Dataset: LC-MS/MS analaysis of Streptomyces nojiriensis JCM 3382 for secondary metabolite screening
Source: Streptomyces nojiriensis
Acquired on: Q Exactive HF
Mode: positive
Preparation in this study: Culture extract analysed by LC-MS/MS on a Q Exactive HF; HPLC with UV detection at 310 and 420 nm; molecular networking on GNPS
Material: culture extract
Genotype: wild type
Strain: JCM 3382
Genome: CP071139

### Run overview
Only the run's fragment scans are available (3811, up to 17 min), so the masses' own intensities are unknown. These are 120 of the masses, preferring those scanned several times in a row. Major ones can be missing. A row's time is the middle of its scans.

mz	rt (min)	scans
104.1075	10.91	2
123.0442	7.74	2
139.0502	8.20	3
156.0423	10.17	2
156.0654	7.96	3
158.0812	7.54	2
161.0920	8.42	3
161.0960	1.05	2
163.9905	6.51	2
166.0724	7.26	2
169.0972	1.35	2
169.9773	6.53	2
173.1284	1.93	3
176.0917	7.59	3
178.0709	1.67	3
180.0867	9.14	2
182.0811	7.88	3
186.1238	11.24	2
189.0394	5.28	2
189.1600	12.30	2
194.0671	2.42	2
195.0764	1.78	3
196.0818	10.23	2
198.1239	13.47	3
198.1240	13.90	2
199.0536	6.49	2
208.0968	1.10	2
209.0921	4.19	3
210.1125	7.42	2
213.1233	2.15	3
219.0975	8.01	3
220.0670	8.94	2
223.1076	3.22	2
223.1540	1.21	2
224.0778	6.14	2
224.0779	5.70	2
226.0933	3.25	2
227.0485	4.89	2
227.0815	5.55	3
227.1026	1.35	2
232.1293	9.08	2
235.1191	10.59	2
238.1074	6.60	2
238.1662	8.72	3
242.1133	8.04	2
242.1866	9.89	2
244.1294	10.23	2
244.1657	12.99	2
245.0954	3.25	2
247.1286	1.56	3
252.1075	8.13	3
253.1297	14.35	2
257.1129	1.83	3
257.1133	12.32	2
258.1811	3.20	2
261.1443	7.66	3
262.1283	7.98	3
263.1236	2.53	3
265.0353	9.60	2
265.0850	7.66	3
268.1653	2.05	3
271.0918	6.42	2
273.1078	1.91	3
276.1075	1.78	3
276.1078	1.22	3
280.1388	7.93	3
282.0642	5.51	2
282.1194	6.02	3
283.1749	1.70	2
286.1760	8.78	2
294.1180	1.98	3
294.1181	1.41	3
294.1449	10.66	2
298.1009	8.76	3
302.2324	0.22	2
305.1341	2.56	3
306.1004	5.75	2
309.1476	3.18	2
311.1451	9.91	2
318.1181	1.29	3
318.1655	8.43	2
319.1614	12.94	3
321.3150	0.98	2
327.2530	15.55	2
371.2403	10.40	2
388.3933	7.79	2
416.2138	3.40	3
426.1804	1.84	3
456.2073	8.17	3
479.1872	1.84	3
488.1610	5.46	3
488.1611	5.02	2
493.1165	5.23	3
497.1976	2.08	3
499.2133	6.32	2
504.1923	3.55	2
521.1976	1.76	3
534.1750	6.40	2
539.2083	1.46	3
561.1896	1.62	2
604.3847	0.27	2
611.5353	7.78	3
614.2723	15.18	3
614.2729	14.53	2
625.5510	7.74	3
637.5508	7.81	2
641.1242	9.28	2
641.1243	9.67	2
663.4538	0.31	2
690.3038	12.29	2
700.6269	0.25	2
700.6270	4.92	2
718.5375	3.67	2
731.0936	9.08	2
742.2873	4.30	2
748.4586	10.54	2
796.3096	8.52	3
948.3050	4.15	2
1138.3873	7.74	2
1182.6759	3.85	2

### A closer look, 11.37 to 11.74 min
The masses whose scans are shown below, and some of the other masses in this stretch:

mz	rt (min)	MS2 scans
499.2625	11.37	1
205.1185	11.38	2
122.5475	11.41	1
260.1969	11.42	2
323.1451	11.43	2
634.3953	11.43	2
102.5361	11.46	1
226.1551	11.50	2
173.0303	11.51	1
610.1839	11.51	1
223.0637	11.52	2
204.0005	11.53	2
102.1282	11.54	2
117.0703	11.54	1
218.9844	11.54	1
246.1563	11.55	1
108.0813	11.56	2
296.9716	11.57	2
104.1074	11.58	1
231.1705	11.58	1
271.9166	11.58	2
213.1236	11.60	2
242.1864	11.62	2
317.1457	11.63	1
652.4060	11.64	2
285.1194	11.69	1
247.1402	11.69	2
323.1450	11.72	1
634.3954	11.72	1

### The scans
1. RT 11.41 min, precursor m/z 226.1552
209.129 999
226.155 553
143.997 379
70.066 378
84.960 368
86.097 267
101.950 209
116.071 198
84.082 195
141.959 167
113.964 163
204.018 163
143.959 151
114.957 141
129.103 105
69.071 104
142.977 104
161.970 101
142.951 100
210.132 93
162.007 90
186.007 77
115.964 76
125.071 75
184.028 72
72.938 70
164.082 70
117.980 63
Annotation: Ion formula probably C11H20N3O2+. Estimated probability 0.86.
Peak assignments:
  226.155: C11H20N3O2+ precursor
  209.129: C11H17N2O2+ (loss of NH3)
  164.082: C8H10N3O+
  129.103: C6H13N2O+ (loss of C5H7NO)
  125.071: C6H9N2O+
  116.071: C5H10NO2+
  86.097: C5H12N+
  84.082: C5H10N+
  70.066: C4H8N+
  69.071: C5H9+

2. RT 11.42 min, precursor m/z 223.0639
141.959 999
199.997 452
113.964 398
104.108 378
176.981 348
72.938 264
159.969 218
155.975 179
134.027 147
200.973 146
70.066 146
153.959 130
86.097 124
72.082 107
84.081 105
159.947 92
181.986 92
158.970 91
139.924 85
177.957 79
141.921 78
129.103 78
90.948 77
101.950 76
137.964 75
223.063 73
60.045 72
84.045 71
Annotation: Low-mass fragments fit 84.081 C5H10N+, 84.045 C4H6NO+.

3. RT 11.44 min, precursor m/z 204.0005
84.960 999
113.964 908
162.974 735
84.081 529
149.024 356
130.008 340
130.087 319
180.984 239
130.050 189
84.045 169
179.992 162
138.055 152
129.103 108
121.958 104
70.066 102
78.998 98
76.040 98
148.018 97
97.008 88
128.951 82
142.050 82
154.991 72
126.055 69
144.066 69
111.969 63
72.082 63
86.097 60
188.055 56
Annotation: Unassigned.

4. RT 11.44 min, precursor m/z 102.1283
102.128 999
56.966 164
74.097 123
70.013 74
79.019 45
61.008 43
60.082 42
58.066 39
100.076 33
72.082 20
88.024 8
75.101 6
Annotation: Neutral losses: C2H4 to 74.097, C3H6 to 60.082.

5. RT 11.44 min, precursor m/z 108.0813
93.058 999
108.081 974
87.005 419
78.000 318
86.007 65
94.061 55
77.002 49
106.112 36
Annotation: Likely N-Methylaniline, CNc1ccccc1 or a close isomer (C7H9N, [M+H]+). Estimated probability 0.82.
Peak assignments:
  108.081: C7H10N+ precursor
  93.058: C6H7N+•
Ranked candidates for C7H9N [M+H]+:
  N-Methylaniline, CNc1ccccc1 46%
  something else 54%

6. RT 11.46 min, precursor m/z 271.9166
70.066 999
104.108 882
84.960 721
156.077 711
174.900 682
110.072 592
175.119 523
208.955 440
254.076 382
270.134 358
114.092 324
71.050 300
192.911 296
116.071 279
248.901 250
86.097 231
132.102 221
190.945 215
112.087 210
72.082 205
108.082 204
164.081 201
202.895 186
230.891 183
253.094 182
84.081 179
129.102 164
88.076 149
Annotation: No annotation.

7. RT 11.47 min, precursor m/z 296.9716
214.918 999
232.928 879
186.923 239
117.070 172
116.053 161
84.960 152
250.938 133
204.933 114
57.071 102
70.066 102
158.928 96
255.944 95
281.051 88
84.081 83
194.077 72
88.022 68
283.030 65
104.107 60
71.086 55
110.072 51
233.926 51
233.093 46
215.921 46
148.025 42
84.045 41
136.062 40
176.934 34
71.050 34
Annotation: Low-mass fragments fit 84.081 C5H10N+.

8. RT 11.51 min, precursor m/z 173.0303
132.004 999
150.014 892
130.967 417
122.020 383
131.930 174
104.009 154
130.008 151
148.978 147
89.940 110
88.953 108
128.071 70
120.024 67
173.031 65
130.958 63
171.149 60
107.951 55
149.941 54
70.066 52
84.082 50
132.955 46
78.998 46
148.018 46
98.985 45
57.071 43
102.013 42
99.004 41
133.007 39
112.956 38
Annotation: Not annotated.

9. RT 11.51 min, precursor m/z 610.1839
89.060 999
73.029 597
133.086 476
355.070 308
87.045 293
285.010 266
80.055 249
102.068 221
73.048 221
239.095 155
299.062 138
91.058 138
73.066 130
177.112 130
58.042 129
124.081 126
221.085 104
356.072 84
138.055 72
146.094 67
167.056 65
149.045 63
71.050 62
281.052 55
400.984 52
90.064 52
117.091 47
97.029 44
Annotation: Low-mass fragments fit 149.045 C5H9O5+, 138.055 C7H8NO2+, 133.086 C6H13O3+, 89.060 C4H9O2+, 87.045 C4H7O2+.

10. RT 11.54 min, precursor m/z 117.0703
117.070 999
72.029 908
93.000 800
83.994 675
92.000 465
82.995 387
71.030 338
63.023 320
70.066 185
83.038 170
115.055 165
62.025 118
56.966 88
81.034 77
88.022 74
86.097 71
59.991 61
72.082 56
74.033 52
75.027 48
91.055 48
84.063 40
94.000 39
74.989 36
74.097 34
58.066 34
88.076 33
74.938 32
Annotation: Low-mass fragments fit 115.055 C9H7+, 91.055 C7H7+, 63.023 C5H3+.

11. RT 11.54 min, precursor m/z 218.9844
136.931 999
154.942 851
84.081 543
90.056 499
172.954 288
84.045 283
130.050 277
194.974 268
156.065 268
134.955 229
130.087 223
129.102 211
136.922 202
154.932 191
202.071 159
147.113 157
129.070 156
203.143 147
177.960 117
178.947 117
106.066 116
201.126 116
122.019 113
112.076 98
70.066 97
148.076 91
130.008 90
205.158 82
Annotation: Unknown.

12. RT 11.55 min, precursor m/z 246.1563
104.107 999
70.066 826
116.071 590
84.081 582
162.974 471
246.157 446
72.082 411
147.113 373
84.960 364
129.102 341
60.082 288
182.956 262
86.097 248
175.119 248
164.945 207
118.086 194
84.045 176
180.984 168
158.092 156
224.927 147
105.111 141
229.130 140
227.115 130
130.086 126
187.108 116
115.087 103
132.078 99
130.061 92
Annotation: Ion formula probably C9H20N5O3+. Estimated probability 0.59.
Peak assignments:
  246.157: C9H20N5O3+ precursor
  229.130: C9H17N4O3+ (loss of NH3)
  187.108: C8H15N2O3+ (loss of CH5N3)
  175.119: C6H15N4O2+ (loss of C3H5NO)
  158.092: C6H12N3O2+ (loss of C3H8N2O)
  147.113: C6H15N2O2+ (loss of C3H5N3O)
  132.078: C4H10N3O2+
  130.086: C6H12NO2+
  130.061: C4H8N3O2+
  129.102: C6H13N2O+
  118.086: C5H12NO2+
  116.071: C5H10NO2+
  115.087: C5H11N2O+
  104.107: C5H14NO+
  86.097: C5H12N+
  84.081: C5H10N+
  84.045: C4H6NO+
  72.082: C4H10N+
  70.066: C4H8N+
  60.082: C3H10N+
Ranked candidates for C9H19N5O3 [M+H]+:
  alanylarginine, CC(N)C(=O)NC(CCCN=C(N)N)C(=O)O 31%
  Arginylalanine, CC(NC(=O)C(N)CCCNC(=N)N)C(=O)O 3%
  something else 66%

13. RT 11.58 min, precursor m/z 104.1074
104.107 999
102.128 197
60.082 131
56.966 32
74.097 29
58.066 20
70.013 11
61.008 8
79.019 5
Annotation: Ion formula probably C5H14NO+.

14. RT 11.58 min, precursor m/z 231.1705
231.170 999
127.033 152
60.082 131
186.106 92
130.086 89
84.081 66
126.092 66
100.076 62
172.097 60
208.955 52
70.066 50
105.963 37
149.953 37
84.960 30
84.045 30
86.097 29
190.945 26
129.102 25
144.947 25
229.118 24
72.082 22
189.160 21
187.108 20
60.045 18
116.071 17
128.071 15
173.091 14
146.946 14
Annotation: Ion formula probably C11H23N2O3+. The call may need more than this one scan. Estimated probability 0.81.
Peak assignments:
  231.170: C11H23N2O3+ precursor
  189.160: C9H21N2O2+ (loss of C2H2O)
  172.097: C8H14NO3+ (loss of C3H9N)
  130.086: C6H12NO2+
  129.102: C6H13N2O+
  128.071: C6H10NO2+
  126.092: C7H12NO+
  116.071: C5H10NO2+
  100.076: C5H10NO+
  86.097: C5H12N+
  84.081: C5H10N+
  84.045: C4H6NO+
  72.082: C4H10N+
  70.066: C4H8N+
  60.082: C3H10N+
  60.045: C2H6NO+
Ranked candidates:
  2-acetamido-6-(propylamino)hexanoic acid, CCCNCCCCC(NC(C)=O)C(=O)O as [M+H]+ 7%
  (5-acetamido-5-carboxypentyl)-trimethylazanium, CC(=O)NC(CCCC[N+](C)(C)C)C(=O)O as [M]+ 5%
  something else 88%

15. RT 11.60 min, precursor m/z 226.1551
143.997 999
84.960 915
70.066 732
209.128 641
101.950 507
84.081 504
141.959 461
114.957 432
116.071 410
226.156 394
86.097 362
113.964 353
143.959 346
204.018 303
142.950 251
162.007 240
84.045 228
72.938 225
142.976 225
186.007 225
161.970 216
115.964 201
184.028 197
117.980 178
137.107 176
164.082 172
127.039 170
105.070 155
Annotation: Ion formula probably C11H20N3O2+. A better scan would help confirm this. Some main peaks are unassigned, so the spectrum may be mixed.

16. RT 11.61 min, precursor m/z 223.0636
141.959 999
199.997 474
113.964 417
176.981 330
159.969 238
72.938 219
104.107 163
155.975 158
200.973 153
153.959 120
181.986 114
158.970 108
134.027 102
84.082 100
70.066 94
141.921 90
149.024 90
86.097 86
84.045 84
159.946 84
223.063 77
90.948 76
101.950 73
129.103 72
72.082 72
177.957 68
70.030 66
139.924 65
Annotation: Low-mass fragments fit 84.045 C4H6NO+.

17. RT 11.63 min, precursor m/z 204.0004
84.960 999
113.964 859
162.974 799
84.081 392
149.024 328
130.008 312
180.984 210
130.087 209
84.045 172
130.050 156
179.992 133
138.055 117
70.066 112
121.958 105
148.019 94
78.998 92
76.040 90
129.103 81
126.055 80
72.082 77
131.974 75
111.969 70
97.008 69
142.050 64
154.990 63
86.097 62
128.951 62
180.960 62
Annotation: No confident match or formula.

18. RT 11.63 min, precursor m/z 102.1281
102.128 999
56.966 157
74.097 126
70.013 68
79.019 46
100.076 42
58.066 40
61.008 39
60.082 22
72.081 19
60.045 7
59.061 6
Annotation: Ion formula C6H16N+; adduct and structure open. A better scan would help confirm this.

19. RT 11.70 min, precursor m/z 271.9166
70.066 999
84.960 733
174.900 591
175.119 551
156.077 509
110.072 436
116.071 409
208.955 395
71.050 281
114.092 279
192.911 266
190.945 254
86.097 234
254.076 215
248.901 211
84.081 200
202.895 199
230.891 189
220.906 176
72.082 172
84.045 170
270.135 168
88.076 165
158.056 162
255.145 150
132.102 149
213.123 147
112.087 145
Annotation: No confident match or formula.

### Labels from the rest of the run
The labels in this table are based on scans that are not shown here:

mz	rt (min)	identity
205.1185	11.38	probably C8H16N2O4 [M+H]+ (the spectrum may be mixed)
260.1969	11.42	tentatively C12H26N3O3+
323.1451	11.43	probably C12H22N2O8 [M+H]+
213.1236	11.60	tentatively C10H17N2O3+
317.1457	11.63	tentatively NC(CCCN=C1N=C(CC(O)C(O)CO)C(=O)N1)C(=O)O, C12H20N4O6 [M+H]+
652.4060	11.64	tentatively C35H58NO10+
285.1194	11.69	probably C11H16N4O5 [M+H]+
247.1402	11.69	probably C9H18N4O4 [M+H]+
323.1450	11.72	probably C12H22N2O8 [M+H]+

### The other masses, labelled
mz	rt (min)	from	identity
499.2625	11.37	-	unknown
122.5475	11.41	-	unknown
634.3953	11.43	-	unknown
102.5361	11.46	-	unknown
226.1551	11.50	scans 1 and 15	tentatively C11H20N3O2+
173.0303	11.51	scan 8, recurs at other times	unknown (perhaps background, or a peak's tail)
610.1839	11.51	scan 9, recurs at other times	unknown (perhaps background, or a peak's tail)
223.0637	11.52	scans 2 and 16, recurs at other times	unknown (perhaps background, or a peak's tail)
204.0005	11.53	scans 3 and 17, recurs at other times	unknown (perhaps background, or a peak's tail)
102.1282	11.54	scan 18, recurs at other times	probably C6H16N+ (perhaps background, or a peak's tail)
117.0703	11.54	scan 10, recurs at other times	unknown (perhaps background, or a peak's tail)
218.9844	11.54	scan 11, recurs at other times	unknown (perhaps background, or a peak's tail)
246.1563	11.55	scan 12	tentatively C9H20N5O3+
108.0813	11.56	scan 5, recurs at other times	likely N-Methylaniline or an isomer, C7H9N [M+H]+ (perhaps background, or a peak's tail)
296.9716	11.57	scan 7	unknown
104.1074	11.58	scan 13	tentatively C5H14NO+
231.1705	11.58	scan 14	tentatively C11H23N2O3+
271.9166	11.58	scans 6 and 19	unknown
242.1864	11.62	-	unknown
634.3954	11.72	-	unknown